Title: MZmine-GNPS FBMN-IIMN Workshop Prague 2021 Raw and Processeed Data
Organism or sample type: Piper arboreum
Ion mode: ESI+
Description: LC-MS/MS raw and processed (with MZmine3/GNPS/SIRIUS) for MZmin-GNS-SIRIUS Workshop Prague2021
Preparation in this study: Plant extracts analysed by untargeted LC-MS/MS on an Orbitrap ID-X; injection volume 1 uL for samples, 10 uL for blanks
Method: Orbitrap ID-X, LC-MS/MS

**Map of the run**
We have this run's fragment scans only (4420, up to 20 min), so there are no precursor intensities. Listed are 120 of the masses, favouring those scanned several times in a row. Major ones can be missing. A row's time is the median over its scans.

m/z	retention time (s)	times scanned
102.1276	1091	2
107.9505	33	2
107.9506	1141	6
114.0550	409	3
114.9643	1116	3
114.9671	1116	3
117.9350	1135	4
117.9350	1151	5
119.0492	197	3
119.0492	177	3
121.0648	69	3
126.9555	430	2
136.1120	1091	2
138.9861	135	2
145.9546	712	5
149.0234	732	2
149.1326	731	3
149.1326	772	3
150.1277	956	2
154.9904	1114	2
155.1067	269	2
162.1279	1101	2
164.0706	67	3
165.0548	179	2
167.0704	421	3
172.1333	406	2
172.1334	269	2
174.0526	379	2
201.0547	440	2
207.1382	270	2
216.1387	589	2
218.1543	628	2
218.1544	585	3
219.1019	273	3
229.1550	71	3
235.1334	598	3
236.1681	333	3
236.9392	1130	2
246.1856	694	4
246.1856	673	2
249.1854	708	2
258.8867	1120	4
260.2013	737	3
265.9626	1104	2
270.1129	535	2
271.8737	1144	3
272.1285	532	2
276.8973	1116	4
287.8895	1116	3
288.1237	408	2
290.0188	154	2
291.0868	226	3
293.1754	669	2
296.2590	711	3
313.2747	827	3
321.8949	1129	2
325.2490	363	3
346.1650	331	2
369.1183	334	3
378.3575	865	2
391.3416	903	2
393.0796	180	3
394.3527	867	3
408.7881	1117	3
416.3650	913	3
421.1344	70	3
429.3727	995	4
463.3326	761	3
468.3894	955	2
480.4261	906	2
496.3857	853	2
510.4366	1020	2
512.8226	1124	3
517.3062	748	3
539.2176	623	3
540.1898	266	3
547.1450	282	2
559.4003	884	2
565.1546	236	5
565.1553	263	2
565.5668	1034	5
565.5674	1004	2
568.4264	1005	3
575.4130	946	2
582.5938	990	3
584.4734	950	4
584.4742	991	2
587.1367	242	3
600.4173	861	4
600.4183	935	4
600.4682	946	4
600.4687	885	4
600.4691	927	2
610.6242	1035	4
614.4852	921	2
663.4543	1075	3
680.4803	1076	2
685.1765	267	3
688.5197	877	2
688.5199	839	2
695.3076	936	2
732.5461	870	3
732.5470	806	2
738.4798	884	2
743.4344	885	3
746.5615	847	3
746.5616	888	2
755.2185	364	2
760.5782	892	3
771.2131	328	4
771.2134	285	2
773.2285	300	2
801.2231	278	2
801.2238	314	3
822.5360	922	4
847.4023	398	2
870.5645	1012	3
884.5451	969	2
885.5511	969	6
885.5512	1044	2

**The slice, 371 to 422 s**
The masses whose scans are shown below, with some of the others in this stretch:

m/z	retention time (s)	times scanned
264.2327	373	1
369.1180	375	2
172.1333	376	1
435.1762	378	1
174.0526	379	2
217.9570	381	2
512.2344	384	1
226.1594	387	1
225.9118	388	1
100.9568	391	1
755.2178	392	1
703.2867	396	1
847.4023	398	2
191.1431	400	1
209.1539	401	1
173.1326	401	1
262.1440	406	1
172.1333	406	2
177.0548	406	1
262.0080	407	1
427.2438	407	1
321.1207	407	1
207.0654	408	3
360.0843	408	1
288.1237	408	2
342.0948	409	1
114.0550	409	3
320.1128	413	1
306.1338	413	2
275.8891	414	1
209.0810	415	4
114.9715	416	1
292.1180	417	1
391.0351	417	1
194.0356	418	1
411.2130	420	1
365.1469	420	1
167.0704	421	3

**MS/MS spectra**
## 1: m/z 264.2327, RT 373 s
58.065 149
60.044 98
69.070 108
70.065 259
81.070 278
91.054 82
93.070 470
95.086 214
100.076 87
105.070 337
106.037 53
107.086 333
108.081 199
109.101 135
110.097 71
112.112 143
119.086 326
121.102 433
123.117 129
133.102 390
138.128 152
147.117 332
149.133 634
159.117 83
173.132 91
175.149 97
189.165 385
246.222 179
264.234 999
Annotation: Low-mass fragments fit 123.117 C9H15+, 119.086 C9H11+, 112.112 C7H14N+, 110.097 C7H12N+, 109.101 C8H13+, 107.086 C8H11+, 105.070 C8H9+, 100.076 C5H10NO+, 95.086 C7H11+, 93.070 C7H9+, 91.054 C7H7+, 81.070 C6H9+, 70.065 C4H8N+, 69.070 C5H9+, 60.044 C2H6NO+, 58.065 C3H8N+. Formula: undetermined. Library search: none.

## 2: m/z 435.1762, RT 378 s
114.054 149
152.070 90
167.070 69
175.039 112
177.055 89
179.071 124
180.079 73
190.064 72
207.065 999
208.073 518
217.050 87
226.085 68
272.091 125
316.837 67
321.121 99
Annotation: Low-mass fragments fit 152.070 C8H10NO2+, 114.054 C5H8NO2+. Formula: undetermined. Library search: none.

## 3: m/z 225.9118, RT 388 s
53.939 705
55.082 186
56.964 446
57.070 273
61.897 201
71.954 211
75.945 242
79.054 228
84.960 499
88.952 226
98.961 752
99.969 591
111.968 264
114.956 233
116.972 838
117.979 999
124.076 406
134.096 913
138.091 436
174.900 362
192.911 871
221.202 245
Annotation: Likely inorganic or metal-containing ion. Confidence 0.65.

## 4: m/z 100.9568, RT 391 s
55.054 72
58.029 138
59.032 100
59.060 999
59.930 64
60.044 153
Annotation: Formula: undetermined. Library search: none.

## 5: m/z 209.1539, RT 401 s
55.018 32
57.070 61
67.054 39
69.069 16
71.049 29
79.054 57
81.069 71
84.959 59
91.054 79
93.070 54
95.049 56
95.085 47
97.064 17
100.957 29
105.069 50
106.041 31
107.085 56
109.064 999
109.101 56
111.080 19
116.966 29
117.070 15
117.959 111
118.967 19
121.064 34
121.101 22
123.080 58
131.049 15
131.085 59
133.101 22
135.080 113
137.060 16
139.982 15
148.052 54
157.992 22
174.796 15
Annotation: Ion C13H21O2+, likely [M+H]+ of C13H20O2; structure open. Confidence 0.80.
Assigned peaks: 135.080: C9H11O+ | 131.085: C10H11+ | 123.080: C8H11O+ | 109.101: C8H13+ | 109.064: C7H9O+ | 107.085: C8H11+ | 105.069: C8H9+ | 95.085: C7H11+ | 95.049: C6H7O+ | 93.070: C7H9+ | 91.054: C7H7+ | 81.069: C6H9+ | 79.054: C6H7+ | 57.070: C4H9+

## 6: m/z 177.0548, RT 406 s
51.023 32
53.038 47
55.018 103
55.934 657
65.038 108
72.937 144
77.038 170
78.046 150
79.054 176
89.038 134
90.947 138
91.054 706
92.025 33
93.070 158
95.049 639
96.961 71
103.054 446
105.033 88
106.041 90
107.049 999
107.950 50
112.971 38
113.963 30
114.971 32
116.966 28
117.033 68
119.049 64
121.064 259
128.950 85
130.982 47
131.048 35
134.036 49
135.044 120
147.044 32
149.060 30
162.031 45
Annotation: Composition C10H9O3+; not identified further. Confidence 0.99.
Assigned peaks: 135.044: C8H7O2+ | 121.064: C8H9O+ | 119.049: C8H7O+ | 117.033: C8H5O+ | 107.049: C7H7O+ | 105.033: C7H5O+ | 103.054: C8H7+ | 95.049: C6H7O+ | 93.070: C7H9+ | 91.054: C7H7+ | 89.038: C7H5+ | 79.054: C6H7+ | 78.046: C6H6+• | 77.038: C6H5+ | 65.038: C5H5+ | 55.018: C3H3O+ | 53.038: C4H5+

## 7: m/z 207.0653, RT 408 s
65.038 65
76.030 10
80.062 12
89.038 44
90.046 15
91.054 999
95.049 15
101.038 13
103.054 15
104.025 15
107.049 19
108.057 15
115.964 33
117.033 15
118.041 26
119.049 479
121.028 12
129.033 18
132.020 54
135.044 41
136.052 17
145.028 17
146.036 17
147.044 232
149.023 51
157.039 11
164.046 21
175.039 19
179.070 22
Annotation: Level 2: Sinapic acid | C11H12O5 | [M+H-H2O]+ | COc1cc(C=CC(=O)O)cc(OC)c1O.
Assigned peaks: 179.070: C10H11O3+ | 175.039: C10H7O3+ | 149.023: C8H5O3+ | 147.044: C9H7O2+ coumaroyl acylium | 145.028: C9H5O2+ | 135.044: C8H7O2+ | 129.033: C9H5O+ | 121.028: C7H5O2+ | 119.049: C8H7O+ | 117.033: C8H5O+ | 107.049: C7H7O+ | 103.054: C8H7+ | 91.054: C7H7+ benzyl/tropylium | 89.038: C7H5+ | 65.038: C5H5+

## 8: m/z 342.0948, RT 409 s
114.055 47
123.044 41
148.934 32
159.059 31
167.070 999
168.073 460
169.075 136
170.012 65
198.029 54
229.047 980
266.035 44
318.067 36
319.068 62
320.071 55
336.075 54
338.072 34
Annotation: Ion C16H17NNaO6+, likely [M+Na]+ of C16H17NO6; structure open. Another ion of the same compound would help confirm this. Confidence 0.92.
Assigned peaks: 229.047: C11H10NaO4+ | 167.070: C9H11O3+ | 123.044: C7H7O2+ | 114.055: C5H8NO2+

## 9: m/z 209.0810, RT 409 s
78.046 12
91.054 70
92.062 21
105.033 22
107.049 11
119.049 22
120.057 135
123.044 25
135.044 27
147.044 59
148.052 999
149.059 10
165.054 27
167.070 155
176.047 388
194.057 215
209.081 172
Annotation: Composition C11H13O4+; not identified further. Confidence 1.00. Class: Indanes.
Assigned peaks: 209.081: C11H13O4+ precursor | 194.057: C10H10O4+• | 176.047: C10H8O3+• | 167.070: C9H11O3+ | 148.052: C9H8O2+• | 147.044: C9H7O2+ | 120.057: C8H8O+• | 91.054: C7H7+

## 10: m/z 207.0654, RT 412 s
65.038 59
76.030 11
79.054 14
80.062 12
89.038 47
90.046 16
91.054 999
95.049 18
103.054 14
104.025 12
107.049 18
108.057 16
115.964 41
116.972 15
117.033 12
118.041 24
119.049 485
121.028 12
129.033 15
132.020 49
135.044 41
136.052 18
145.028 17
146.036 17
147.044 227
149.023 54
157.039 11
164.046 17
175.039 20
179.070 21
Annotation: Composition C11H11O4+; not identified further. Confidence 1.00.
Assigned peaks: 149.023: C8H5O3+ | 147.044: C9H7O2+ | 135.044: C8H7O2+ | 119.049: C8H7O+ | 91.054: C7H7+ | 89.038: C7H5+ | 65.038: C5H5+

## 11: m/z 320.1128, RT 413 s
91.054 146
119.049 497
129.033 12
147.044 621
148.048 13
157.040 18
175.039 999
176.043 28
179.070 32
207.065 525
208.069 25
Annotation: Elutes with scan 8, and the two masses fit one molecule, C16H17NO6, as [M+Na]+ there and [M+H]+ here. That would make the ion C16H18NO6+.
Assigned peaks: 207.065: C11H11O4+ | 175.039: C10H7O3+ | 147.044: C9H7O2+ | 119.049: C8H7O+ | 91.054: C7H7+

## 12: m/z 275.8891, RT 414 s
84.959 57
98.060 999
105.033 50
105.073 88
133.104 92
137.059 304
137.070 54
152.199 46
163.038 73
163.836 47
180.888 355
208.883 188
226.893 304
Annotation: Formula: undetermined. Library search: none.

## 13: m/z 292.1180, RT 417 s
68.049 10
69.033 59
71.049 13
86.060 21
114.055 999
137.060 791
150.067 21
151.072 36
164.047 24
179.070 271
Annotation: Ion C15H18NO5+, likely [M+H]+ of C15H17NO5; structure open. Confidence 0.88. Class: Phenols.
Assigned peaks: 179.070: C10H11O3+ | 137.060: C8H9O2+ | 114.055: C5H8NO2+ | 69.033: C4H5O+
Structure candidates for C15H17NO5 [M+H]+, most likely first: COc1cc(CCC(=O)N2CCC3OC3C2=O)ccc1O (0.22) | COc1ccc(CCC(=O)N2CCC3OC3C2=O)cc1O (in silico) (0.04) | something else (0.74)

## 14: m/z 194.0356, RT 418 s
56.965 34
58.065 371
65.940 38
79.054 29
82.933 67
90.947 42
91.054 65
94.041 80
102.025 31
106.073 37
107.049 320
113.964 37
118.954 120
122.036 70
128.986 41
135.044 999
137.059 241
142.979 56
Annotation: Low-mass fragments fit 107.049 C7H7O+, 91.054 C7H7+. Formula: undetermined. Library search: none.

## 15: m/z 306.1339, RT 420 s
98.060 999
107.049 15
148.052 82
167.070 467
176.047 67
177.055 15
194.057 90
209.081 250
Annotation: Composition C16H20NO5+; not identified further. Confidence 1.00.
Assigned peaks: 209.081: C11H13O4+ | 167.070: C9H11O3+ | 98.060: C5H8NO+

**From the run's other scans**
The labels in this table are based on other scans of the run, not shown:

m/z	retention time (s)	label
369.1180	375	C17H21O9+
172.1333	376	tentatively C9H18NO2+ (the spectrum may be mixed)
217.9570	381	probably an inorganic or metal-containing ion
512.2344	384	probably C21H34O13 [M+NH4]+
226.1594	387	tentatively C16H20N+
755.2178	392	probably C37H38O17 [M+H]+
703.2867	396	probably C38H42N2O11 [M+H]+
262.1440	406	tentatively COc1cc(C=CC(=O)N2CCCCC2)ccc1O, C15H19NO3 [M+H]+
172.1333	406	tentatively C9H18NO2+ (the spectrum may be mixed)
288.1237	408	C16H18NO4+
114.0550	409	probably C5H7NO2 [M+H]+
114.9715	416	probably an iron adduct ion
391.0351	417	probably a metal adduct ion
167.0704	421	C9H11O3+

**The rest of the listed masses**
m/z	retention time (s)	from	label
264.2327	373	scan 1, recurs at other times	unlabelled (perhaps background, or a peak's tail)
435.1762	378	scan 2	unlabelled
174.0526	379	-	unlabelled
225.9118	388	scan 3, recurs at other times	probably an inorganic or metal-containing ion (perhaps background, or a peak's tail)
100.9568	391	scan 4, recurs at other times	unlabelled (perhaps background, or a peak's tail)
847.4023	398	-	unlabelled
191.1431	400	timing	probably [M+H-H2O]+ of the molecule that gives 209.1539 (C13H20O2)
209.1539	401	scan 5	probably C13H20O2 [M+H]+
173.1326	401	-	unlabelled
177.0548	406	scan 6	C10H9O3+
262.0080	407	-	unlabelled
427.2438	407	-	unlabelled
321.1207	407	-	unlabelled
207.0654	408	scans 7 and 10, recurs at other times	putatively Sinapic acid, C11H12O5 [M+H-H2O]+ (perhaps background, or a peak's tail)
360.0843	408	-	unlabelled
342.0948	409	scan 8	probably C16H17NO6 [M+Na]+
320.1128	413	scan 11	C16H18NO6+
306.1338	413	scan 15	C16H20NO5+
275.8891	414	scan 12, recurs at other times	unlabelled (perhaps background, or a peak's tail)
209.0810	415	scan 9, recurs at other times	C11H13O4+ (perhaps background, or a peak's tail)
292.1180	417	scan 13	probably C15H17NO5 [M+H]+
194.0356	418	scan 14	unlabelled
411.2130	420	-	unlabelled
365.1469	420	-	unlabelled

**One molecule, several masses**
- At 401 s, 2 masses probably come from one molecule, C13H20O2: 209.1539 [M+H]+ and 191.1431 [M+H-H2O]+.